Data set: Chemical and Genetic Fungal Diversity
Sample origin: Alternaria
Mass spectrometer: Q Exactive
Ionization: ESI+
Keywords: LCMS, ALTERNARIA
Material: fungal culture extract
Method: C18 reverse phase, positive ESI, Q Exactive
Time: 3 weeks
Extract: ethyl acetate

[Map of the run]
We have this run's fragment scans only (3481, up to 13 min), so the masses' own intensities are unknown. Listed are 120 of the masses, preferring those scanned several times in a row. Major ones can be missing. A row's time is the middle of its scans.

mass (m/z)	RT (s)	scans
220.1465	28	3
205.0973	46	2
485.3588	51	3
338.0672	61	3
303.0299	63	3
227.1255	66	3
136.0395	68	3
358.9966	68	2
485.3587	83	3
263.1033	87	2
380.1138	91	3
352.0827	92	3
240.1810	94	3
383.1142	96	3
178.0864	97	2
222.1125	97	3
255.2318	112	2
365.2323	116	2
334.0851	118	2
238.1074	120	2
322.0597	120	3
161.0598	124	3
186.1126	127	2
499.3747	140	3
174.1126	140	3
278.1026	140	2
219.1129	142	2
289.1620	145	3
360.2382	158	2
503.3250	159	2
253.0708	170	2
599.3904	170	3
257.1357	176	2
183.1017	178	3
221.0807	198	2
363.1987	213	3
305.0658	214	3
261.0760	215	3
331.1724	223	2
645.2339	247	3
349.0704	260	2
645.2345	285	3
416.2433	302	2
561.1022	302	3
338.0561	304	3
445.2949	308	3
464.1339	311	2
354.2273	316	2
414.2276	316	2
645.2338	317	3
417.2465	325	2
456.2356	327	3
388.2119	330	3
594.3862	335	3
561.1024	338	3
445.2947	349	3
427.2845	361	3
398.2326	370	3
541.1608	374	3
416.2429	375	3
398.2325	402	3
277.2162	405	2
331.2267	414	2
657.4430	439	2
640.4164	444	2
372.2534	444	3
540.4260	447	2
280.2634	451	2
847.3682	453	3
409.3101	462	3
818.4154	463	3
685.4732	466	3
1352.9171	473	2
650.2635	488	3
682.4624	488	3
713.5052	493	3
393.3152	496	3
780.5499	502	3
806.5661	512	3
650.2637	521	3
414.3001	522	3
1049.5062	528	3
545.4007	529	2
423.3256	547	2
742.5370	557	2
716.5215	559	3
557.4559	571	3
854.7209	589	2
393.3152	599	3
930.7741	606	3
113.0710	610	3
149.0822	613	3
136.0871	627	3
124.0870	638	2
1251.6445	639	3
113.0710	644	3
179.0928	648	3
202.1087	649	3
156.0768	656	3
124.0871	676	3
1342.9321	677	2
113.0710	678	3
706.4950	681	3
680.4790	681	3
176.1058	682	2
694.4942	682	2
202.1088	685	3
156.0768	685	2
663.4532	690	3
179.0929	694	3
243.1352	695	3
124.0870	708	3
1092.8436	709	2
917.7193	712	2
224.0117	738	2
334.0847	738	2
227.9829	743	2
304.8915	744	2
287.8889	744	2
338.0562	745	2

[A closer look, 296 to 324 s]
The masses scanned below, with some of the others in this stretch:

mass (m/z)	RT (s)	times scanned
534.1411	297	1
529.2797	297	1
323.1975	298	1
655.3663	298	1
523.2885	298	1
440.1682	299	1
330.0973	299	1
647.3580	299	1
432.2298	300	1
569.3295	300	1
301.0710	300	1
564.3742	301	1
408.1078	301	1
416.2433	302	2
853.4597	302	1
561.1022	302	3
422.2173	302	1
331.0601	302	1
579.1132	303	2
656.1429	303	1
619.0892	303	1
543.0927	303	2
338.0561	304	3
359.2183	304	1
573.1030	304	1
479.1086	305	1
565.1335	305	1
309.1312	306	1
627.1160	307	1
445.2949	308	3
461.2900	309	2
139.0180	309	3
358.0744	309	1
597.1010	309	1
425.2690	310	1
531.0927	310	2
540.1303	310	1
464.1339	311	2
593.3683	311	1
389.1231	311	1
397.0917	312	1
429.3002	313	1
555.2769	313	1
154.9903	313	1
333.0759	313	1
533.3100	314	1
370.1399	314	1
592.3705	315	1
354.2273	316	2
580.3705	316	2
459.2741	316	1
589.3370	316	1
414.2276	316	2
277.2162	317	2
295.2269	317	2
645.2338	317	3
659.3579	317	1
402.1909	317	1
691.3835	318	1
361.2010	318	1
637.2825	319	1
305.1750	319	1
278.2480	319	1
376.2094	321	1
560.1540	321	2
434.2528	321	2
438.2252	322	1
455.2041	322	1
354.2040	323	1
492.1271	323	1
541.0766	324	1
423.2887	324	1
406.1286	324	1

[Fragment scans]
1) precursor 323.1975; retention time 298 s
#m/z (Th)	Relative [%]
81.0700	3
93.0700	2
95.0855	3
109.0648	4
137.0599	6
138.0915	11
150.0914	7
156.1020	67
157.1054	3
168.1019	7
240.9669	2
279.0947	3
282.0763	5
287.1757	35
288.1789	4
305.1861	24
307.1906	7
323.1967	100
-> Best ion formula, uncertain: C17H27N2O4+. Estimated probability 0.82.
Peak formulas, by exact mass:
  81.0700 = C6H9+
  95.0855 = C7H11+
  109.0648 = C7H9O+
  137.0599 = C8H9O2+
  138.0915 = C8H12NO+
  150.0914 = C9H12NO+
  156.1020 = C8H14NO2+
  168.1019 = C9H14NO2+
  287.1757 = C17H23N2O2+
  305.1861 = C17H25N2O3+
  323.1967 = C17H27N2O4+ (precursor)

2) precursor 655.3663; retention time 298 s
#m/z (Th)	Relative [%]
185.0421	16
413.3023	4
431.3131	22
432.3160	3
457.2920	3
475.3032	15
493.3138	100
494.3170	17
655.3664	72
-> C32H56NaO12+; most likely C32H56O12 as [M+Na]+. No structure assigned. Estimated probability 0.94. Class: Prenol lipids.
Peak formulas, by exact mass:
  185.0421 = C6H10NaO5+
  413.3023 = C25H42NaO3+
  431.3131 = C25H44NaO4+
  475.3032 = C26H44NaO6+
  493.3138 = C26H46NaO7+
  655.3664 = C32H56NaO12+ (precursor)

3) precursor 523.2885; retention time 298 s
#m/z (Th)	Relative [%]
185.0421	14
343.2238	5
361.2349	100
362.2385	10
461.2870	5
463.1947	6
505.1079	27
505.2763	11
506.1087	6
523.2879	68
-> C26H44NaO9+; most likely C26H44O9 as [M+Na]+. No structure assigned. Estimated probability 0.96.
Peak formulas, by exact mass:
  185.0421 = C6H10NaO5+
  343.2238 = C20H32NaO3+
  361.2349 = C20H34NaO4+
  461.2870 = C25H42NaO6+
  505.2763 = C26H42NaO8+
  523.2879 = C26H44NaO9+ (precursor)
Chance of each structure for C26H44O9 [M+Na]+:
  CC(O)(CC(=O)O)CC(=O)OCC1=CC(O)C2(C)CCC(C(C)(C)O)C2CCC(C)(O)C(O)CC1 (in silico) 0.11
  not listed 0.89

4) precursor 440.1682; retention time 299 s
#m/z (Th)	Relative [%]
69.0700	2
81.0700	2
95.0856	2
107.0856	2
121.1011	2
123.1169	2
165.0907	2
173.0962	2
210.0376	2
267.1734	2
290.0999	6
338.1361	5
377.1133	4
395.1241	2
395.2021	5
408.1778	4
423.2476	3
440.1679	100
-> Best ion formula, uncertain: C22H27NNaO7+. Estimated probability 0.59.
Peak formulas, by exact mass:
  69.0700 = C5H9+
  81.0700 = C6H9+
  95.0856 = C7H11+
  107.0856 = C8H11+
  121.1011 = C9H13+
  123.1169 = C9H15+
  165.0907 = C10H13O2+
  173.0962 = C12H13O+
  210.0376 = C7H9NNaO5+
  267.1734 = C19H23O+
  290.0999 = C13H17NNaO5+
  338.1361 = C18H21NNaO4+
  440.1679 = C22H27NNaO7+ (precursor)

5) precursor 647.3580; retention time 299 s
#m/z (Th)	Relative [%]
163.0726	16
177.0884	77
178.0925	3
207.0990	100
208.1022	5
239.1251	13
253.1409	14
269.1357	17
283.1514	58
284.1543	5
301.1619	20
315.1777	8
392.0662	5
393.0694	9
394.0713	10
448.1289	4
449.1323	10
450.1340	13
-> Best ion formula, uncertain: C24H47N12O9+. Estimated probability 0.54.
Peak formulas, by exact mass:
  163.0726 = C6H7N6+
  177.0884 = C7H9N6+
  207.0990 = C8H11N6O+
  239.1251 = C9H15N6O2+
  253.1409 = C10H17N6O2+
  269.1357 = C10H17N6O3+
  283.1514 = C11H19N6O3+
  301.1619 = C11H21N6O4+
  315.1777 = C12H23N6O4+
  448.1289 = C11H18N11O9+
Chance of each structure for C24H46N12O9 [M+H]+:
  COCN(COC)c1nc(NCOCNc2nc(N(COC)COC)nc(N(COC)COC)n2)nc(N(COC)COC)n1 0.33
  not listed 0.67

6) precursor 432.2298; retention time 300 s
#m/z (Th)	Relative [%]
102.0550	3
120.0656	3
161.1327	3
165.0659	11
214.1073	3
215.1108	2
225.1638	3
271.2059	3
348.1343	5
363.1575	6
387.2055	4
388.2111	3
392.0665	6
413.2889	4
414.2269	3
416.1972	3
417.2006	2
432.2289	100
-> Tentatively 6-epi-stephacidin A, CC1(C)C=Cc2c(ccc3c4c([nH]c23)C(C)(C)C2CC35CCCN3C(=O)C2(C4)NC5=O)O1 or a related isomer (C26H29N3O3, [M+H]+). This scan alone may not settle the call. Estimated probability 0.56.
Peak formulas, by exact mass:
  102.0550 = C4H8NO2+
  120.0656 = C4H10NO3+
  161.1327 = C12H17+
  165.0659 = C8H9N2O2+
  225.1638 = C17H21+
  348.1343 = C20H18N3O3+
  363.1575 = C21H21N3O3+•
  387.2055 = C25H27N2O2+
  416.1972 = C25H26N3O3+
  432.2289 = C26H30N3O3+ (precursor)
Chance of each structure for C26H29N3O3 [M+H]+:
  6-epi-stephacidin A, CC1(C)C=Cc2c(ccc3c4c([nH]c23)C(C)(C)C2CC35CCCN3C(=O)C2(C4)NC5=O)O1 0.15
  not listed 0.85

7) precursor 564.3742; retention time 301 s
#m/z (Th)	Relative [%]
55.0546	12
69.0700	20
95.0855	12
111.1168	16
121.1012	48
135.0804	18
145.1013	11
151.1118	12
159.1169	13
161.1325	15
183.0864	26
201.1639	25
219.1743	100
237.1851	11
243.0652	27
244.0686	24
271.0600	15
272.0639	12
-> C28H54NO10+; most likely C28H50O10 as [M+NH4]+. No structure assigned. Estimated probability 0.99. Class: Prenol lipids.
Peak formulas, by exact mass:
  55.0546 = C4H7+
  69.0700 = C5H9+
  95.0855 = C7H11+
  111.1168 = C8H15+
  121.1012 = C9H13+
  135.0804 = C9H11O+
  145.1013 = C11H13+
  151.1118 = C10H15O+
  159.1169 = C12H15+
  161.1325 = C12H17+
  183.0864 = C6H15O6+
  201.1639 = C15H21+
  219.1743 = C15H23O+
  237.1851 = C15H25O2+
  243.0652 = C14H11O4+

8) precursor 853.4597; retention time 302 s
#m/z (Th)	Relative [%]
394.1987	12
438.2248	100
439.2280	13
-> Best ion formula, uncertain: C48H66N2NaO10+. This ion alone may not settle the call. Estimated probability 0.81.
Peak formulas, by exact mass:
  394.1987 = C22H29NNaO4+
  438.2248 = C24H33NNaO5+

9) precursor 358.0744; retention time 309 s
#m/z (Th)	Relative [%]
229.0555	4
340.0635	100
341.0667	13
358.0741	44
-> Formula C12H17NO10 ([M+Na]+), rings plus double bonds: 5. No structure assigned.
Peak formulas, by exact mass:
  340.0635 = C12H15NNaO9+
  358.0741 = C12H17NNaO10+ (precursor)

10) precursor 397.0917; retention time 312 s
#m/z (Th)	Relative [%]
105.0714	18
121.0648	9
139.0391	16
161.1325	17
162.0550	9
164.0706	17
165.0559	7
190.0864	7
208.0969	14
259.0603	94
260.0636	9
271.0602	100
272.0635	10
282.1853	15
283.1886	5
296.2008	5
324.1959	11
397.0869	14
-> Best ion formula, uncertain: C21H17O8+. Estimated probability 0.83.
Peak formulas, by exact mass:
  121.0648 = C8H9O+
  139.0391 = C7H7O3+
  259.0603 = C14H11O5+
  271.0602 = C15H11O5+

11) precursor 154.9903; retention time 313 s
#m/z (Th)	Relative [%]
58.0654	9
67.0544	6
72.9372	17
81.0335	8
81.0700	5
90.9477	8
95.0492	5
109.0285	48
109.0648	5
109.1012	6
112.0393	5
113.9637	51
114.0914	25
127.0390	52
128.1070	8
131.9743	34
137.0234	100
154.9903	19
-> Reads as iron adduct ion (FeC4H7N2O+). This scan alone may not settle the call. Estimated probability 0.91.

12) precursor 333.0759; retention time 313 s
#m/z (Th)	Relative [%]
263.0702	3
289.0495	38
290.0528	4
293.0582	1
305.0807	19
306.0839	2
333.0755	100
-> Composition C20H13O5+; not identified further. Estimated probability 0.98.
Peak formulas, by exact mass:
  263.0702 = C17H11O3+
  305.0807 = C19H13O4+
  333.0755 = C20H13O5+ (precursor)

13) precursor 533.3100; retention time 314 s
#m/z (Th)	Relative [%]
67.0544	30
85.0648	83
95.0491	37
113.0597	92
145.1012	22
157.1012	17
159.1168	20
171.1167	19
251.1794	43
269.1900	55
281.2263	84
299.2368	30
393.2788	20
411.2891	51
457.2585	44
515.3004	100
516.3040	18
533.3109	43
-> Composition C30H45O8+; not identified further. Estimated probability 0.99.
Peak formulas, by exact mass:
  67.0544 = C5H7+
  85.0648 = C5H9O+
  95.0491 = C6H7O+
  113.0597 = C6H9O2+
  145.1012 = C11H13+
  157.1012 = C12H13+
  159.1168 = C12H15+
  171.1167 = C13H15+
  251.1794 = C19H23+
  269.1900 = C19H25O+
  281.2263 = C21H29+
  299.2368 = C21H31O+
  393.2788 = C27H37O2+
  411.2891 = C27H39O3+
  457.2585 = C27H37O6+
  515.3004 = C30H43O7+
  533.3109 = C30H45O8+ (precursor)

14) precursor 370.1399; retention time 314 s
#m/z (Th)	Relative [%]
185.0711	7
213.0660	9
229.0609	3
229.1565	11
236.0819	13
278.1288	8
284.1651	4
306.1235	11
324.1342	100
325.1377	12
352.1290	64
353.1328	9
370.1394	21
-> C19H20N3O5+; most likely C19H19N3O5 as [M+H]+. No structure assigned. Estimated probability 0.99.
Peak formulas, by exact mass:
  185.0711 = C11H9N2O+
  213.0660 = C12H9N2O2+
  236.0819 = C14H10N3O+
  278.1288 = C17H16N3O+
  306.1235 = C18H16N3O2+
  324.1342 = C18H18N3O3+
  352.1290 = C19H18N3O4+
  370.1394 = C19H20N3O5+ (precursor)

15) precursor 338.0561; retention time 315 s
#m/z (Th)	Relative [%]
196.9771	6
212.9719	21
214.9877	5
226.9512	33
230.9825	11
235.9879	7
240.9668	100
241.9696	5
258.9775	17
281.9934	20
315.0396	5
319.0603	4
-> Likely inorganic or metal-containing ion. Estimated probability 0.80.

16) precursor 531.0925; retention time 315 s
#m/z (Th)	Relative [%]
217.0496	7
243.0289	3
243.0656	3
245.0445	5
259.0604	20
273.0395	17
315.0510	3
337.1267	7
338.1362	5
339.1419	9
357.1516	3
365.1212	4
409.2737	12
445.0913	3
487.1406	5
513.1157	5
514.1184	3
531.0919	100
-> Best ion formula, uncertain: C28H19O11+.

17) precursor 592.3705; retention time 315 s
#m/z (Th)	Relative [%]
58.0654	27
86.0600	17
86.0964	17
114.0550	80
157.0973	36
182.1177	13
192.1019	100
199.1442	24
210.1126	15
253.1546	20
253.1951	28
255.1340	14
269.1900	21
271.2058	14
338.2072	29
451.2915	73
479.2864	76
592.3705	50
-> Likely Destruxin A4, C=CCC1OC(=O)CCNC(=O)C(C)N(C)C(=O)C(C(C)CC)N(C)C(=O)C(C(C)CC)NC(=O)C2CCCN2C1=O or a close isomer (C30H49N5O7, [M+H]+). Estimated probability 0.83. Class: Peptidomimetics.
Peak formulas, by exact mass:
  58.0654 = C3H8N+
  86.0600 = C4H8NO+
  86.0964 = C5H12N+
  114.0550 = C5H8NO2+
  157.0973 = C7H13N2O2+
  182.1177 = C10H16NO2+
  192.1019 = C11H14NO2+
  199.1442 = C10H19N2O2+
  210.1126 = C11H16NO3+
  253.1546 = C13H21N2O3+
  253.1951 = C19H25+
  255.1340 = C12H19N2O4+
  269.1900 = C19H25O+
  271.2058 = C19H27O+
  338.2072 = C17H28N3O4+
  451.2915 = C23H39N4O5+
  479.2864 = C24H39N4O6+
  592.3705 = C30H50N5O7+ (precursor)

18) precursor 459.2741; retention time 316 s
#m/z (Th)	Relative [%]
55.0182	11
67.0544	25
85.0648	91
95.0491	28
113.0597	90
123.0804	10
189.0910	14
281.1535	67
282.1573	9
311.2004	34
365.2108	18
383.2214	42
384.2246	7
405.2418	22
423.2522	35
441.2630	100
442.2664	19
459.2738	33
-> Composition C27H39O6+; not identified further. Estimated probability 1.00.
Peak formulas, by exact mass:
  55.0182 = C3H3O+
  67.0544 = C5H7+
  85.0648 = C5H9O+
  95.0491 = C6H7O+
  113.0597 = C6H9O2+
  123.0804 = C8H11O+
  189.0910 = C12H13O2+
  281.1535 = C19H21O2+
  311.2004 = C21H27O2+
  365.2108 = C24H29O3+
  383.2214 = C24H31O4+
  405.2418 = C27H33O3+
  423.2522 = C27H35O4+
  441.2630 = C27H37O5+
  459.2738 = C27H39O6+ (precursor)

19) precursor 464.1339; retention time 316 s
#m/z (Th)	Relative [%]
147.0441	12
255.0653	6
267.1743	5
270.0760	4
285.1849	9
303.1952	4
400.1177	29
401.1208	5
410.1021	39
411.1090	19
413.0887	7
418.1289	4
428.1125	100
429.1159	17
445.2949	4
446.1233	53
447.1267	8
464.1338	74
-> C25H22NO8+; most likely C25H21NO8 as [M+H]+. No structure assigned. Estimated probability 0.99.
Peak formulas, by exact mass:
  147.0441 = C9H7O2+
  255.0653 = C15H11O4+
  270.0760 = C15H12NO4+
  400.1177 = C24H18NO5+
  410.1021 = C25H16NO5+
  411.1090 = C22H19O8+
  428.1125 = C25H18NO6+
  446.1233 = C25H20NO7+
  464.1338 = C25H22NO8+ (precursor)

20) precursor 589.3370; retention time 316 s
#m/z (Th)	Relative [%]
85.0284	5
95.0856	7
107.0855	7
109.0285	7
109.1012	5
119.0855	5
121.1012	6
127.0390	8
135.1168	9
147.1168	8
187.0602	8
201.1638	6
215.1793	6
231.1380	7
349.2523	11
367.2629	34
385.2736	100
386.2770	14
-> C33H49O9+; most likely C33H48O9 as [M+H]+. No structure assigned. Estimated probability 0.91.
Peak formulas, by exact mass:
  85.0284 = C4H5O2+
  95.0856 = C7H11+
  107.0855 = C8H11+
  109.0285 = C6H5O2+
  109.1012 = C8H13+
  119.0855 = C9H11+
  121.1012 = C9H13+
  127.0390 = C6H7O3+
  135.1168 = C10H15+
  147.1168 = C11H15+
  187.0602 = C8H11O5+
  201.1638 = C15H21+
  215.1793 = C16H23+
  231.1380 = C15H19O2+
  349.2523 = C25H33O+
  367.2629 = C25H35O2+
  385.2736 = C25H37O3+

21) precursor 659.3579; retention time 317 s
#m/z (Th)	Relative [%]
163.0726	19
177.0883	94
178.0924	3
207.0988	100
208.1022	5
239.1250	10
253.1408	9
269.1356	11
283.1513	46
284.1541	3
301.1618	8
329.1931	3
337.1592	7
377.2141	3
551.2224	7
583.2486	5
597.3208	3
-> Tentative formulas, best first: C35H56NaO8S+ 0.10. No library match.

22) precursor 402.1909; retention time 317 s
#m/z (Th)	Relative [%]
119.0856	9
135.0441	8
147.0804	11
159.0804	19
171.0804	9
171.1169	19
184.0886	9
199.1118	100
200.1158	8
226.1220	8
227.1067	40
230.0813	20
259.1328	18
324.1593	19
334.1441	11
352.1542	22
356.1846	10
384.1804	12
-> C22H28NO6+; most likely C22H27NO6 as [M+H]+. No structure assigned. Estimated probability 0.97.
Peak formulas, by exact mass:
  119.0856 = C9H11+
  135.0441 = C8H7O2+
  147.0804 = C10H11O+
  159.0804 = C11H11O+
  171.0804 = C12H11O+
  171.1169 = C13H15+
  199.1118 = C14H15O+
  226.1220 = C15H16NO+
  227.1067 = C15H15O2+
  230.0813 = C13H12NO3+
  259.1328 = C16H19O3+
  324.1593 = C20H22NO3+
  334.1441 = C21H20NO3+
  352.1542 = C21H22NO4+
  356.1846 = C21H26NO4+
  384.1804 = C22H26NO5+
Chance of each structure for C22H27NO6 [M+H]+:
  Lucilactaene, CC=C(C=C(C)C=CC=CC=C(C)C(=O)C1C(O)=NC2(O)CCOC12)C(=O)OC 0.32
  CC=C(C=C(C)C=CC=CC=C(C)C(=O)C12OC1C(CCO)NC2=O)C(=O)OC 0.15
  not listed 0.53

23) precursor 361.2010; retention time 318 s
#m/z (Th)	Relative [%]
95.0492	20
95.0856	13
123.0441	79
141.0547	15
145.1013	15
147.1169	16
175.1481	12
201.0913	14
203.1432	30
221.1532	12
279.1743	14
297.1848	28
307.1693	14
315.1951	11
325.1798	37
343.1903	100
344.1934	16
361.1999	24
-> Composition C21H29O5+; not identified further. Estimated probability 1.00. Class: Prenol lipids.
Peak formulas, by exact mass:
  95.0492 = C6H7O+
  95.0856 = C7H11+
  123.0441 = C7H7O2+
  141.0547 = C7H9O3+
  145.1013 = C11H13+
  147.1169 = C11H15+
  175.1481 = C13H19+
  201.0913 = C13H13O2+
  203.1432 = C14H19O+
  221.1532 = C14H21O2+
  279.1743 = C20H23O+
  297.1848 = C20H25O2+
  307.1693 = C21H23O2+
  315.1951 = C20H27O3+
  325.1798 = C21H25O3+
  343.1903 = C21H27O4+
  361.1999 = C21H29O5+ (precursor)

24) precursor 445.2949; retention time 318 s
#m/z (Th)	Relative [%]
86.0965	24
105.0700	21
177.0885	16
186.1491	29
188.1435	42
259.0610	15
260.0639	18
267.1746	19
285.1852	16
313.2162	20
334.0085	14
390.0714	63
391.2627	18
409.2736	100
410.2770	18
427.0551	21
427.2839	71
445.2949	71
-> Precursor loses H2O to 427.2839, 2 H2O to 409.2736, 3 H2O to 391.2627. By mass alone: 105.0700 C8H9+, 86.0965 C5H12N+. Often a marker: 86.0965 (leucine or isoleucine immonium); isomers are possible. No formula scored well. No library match.

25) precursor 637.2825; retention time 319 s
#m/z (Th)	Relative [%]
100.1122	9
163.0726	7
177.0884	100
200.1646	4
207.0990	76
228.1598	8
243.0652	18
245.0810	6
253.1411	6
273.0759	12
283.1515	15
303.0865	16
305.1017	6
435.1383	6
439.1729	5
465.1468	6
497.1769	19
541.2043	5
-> By mass alone: 100.1122 C6H14N+. No formula scored well. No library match.

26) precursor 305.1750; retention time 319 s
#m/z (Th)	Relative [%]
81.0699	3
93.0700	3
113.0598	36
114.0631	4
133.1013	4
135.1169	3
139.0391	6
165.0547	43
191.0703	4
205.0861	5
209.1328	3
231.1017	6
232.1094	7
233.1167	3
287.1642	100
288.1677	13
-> Composition C18H25O4+; not identified further. Estimated probability 1.00.
Peak formulas, by exact mass:
  113.0598 = C6H9O2+
  133.1013 = C10H13+
  139.0391 = C7H7O3+
  165.0547 = C9H9O3+
  205.0861 = C12H13O3+
  231.1017 = C14H15O3+
  287.1642 = C18H23O3+

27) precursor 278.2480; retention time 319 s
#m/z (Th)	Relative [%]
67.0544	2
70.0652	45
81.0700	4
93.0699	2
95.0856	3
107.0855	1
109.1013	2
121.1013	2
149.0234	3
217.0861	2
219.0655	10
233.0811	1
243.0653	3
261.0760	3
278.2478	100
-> C18H32NO+; most likely C18H31NO as [M+H]+. No structure assigned. Estimated probability 0.84.
Peak formulas, by exact mass:
  67.0544 = C5H7+
  70.0652 = C4H8N+
  81.0700 = C6H9+
  93.0699 = C7H9+
  95.0856 = C7H11+
  109.1013 = C8H13+
  278.2478 = C18H32NO+ (precursor)

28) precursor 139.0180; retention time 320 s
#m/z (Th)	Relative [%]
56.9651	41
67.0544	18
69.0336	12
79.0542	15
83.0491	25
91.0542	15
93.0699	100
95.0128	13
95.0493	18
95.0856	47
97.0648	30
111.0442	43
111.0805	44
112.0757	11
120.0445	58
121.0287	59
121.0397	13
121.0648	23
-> Reads as calcium adduct ion (CaC4H7N2O+). This scan alone may not settle the call. Estimated probability 0.77.

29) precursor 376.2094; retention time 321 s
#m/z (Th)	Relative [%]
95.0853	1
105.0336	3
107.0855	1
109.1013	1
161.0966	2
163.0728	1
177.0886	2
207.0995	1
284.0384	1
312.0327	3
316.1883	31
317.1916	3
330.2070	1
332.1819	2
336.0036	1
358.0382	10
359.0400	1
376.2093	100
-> Best ion formula, uncertain: C19H31NNaO5+. Estimated probability 0.83.
Peak formulas, by exact mass:
  105.0336 = C7H5O+
  109.1013 = C8H13+
  161.0966 = C11H13O+
  177.0886 = C9H14NaO2+
  316.1883 = C17H27NNaO3+
  376.2093 = C19H31NNaO5+ (precursor)

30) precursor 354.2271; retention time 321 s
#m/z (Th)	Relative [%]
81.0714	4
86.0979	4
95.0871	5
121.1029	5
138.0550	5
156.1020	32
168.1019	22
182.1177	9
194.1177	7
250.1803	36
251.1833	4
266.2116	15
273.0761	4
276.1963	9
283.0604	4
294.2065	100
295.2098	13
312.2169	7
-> C19H32NO5+; most likely C19H31NO5 as [M+H]+. No structure assigned. Estimated probability 0.93.
Peak formulas, by exact mass:
  138.0550 = C7H8NO2+
  156.1020 = C8H14NO2+
  168.1019 = C9H14NO2+
  182.1177 = C10H16NO2+
  194.1177 = C11H16NO2+
  250.1803 = C15H24NO2+
  266.2116 = C16H28NO2+
  276.1963 = C17H26NO2+
  294.2065 = C17H28NO3+
  312.2169 = C17H30NO4+

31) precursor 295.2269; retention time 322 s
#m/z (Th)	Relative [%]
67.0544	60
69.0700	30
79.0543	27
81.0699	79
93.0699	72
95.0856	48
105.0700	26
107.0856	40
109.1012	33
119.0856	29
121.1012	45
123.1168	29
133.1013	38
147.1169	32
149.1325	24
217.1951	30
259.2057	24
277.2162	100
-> Composition C18H31O3+; not identified further. Estimated probability 1.00.
Peak formulas, by exact mass:
  67.0544 = C5H7+
  69.0700 = C5H9+
  79.0543 = C6H7+
  81.0699 = C6H9+
  93.0699 = C7H9+
  95.0856 = C7H11+
  105.0700 = C8H9+
  107.0856 = C8H11+
  109.1012 = C8H13+
  119.0856 = C9H11+
  121.1012 = C9H13+
  123.1168 = C9H15+
  133.1013 = C10H13+
  147.1169 = C11H15+
  149.1325 = C11H17+
  217.1951 = C16H25+
  259.2057 = C18H27O+
  277.2162 = C18H29O2+

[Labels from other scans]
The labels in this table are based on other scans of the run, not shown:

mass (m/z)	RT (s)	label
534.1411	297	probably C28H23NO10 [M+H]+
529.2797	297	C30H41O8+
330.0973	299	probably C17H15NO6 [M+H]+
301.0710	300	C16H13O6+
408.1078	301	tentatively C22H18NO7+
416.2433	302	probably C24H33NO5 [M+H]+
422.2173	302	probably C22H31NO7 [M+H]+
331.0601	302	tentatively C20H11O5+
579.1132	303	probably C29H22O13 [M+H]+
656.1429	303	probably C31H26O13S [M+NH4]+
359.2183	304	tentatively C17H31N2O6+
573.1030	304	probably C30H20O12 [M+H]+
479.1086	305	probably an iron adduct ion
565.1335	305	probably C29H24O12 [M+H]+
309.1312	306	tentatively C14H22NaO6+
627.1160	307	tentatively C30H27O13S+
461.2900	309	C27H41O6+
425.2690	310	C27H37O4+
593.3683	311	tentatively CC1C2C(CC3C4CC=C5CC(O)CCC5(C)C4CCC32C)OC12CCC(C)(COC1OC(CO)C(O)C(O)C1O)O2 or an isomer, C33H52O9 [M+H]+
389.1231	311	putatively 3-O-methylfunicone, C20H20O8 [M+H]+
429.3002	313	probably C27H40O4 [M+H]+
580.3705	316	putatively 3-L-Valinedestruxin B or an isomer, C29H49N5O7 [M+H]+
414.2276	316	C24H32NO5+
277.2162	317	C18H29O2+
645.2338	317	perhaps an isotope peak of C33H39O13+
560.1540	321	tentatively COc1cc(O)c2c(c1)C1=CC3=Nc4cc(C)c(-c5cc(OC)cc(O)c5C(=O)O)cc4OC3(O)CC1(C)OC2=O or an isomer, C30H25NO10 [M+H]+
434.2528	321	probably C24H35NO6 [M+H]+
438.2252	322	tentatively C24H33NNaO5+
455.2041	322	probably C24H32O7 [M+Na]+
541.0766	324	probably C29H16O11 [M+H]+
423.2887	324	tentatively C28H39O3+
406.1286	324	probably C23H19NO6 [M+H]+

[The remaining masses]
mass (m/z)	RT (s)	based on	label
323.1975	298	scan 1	tentatively C17H27N2O4+
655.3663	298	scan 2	probably C32H56O12 [M+Na]+
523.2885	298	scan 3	probably C26H44O9 [M+Na]+
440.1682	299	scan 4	tentatively C22H27NNaO7+
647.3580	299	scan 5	tentatively C24H47N12O9+
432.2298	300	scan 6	tentatively 6-epi-stephacidin A or an isomer, C26H29N3O3 [M+H]+
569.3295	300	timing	probably [M+Na]+ of the molecule that gives 564.3742 (C28H50O10)
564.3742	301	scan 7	probably C28H50O10 [M+NH4]+
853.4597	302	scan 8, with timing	probably [2M+Na]+ of the molecule that gives 416.2433 (C24H33NO5)
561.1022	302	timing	probably [M+H-H2O]+ of the molecule that gives 579.1132 (C29H22O13)
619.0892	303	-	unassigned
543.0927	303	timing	probably [M+H-2H2O]+ of the molecule that gives 579.1132 (C29H22O13)
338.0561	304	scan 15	probably an inorganic or metal-containing ion
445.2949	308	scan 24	unassigned
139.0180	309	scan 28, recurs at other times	probably a calcium adduct ion (perhaps background, or a peak's tail)
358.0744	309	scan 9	probably C12H17NO10 [M+Na]+
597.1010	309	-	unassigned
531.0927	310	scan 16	tentatively C28H19O11+
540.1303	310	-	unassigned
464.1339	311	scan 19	probably C25H21NO8 [M+H]+
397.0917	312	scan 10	tentatively C21H17O8+
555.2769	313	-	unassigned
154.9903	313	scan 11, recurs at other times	probably an iron adduct ion (perhaps background, or a peak's tail)
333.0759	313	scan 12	C20H13O5+
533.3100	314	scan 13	C30H45O8+
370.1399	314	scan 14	probably C19H19N3O5 [M+H]+
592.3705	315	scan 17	likely Destruxin A4 or an isomer, C30H49N5O7 [M+H]+
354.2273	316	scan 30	probably C19H31NO5 [M+H]+
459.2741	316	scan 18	C27H39O6+
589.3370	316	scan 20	probably C33H48O9 [M+H]+
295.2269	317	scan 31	C18H31O3+
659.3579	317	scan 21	unassigned
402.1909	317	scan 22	probably C22H27NO6 [M+H]+
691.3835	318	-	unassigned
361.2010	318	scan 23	C21H29O5+
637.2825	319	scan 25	unassigned
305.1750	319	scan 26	C18H25O4+
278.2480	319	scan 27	probably C18H31NO [M+H]+
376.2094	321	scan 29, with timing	probably [M+Na]+ of the molecule that gives 354.2273 (C19H31NO5)
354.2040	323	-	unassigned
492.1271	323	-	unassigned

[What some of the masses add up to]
- At 301 s, 2 masses probably come from one molecule, C28H50O10: 564.3742 [M+NH4]+ and 569.3295 [M+Na]+.
- At 302 s, 2 masses probably come from one molecule, C24H33NO5: 416.2433 [M+H]+ and 853.4597 [2M+Na]+.
- At 303 s, 3 masses probably come from one molecule, C29H22O13: 579.1132 [M+H]+, 561.1022 [M+H-H2O]+ and 543.0927 [M+H-2H2O]+.
- At 316 s, 2 masses probably come from one molecule, C19H31NO5: 354.2273 [M+H]+ and 376.2094 [M+Na]+.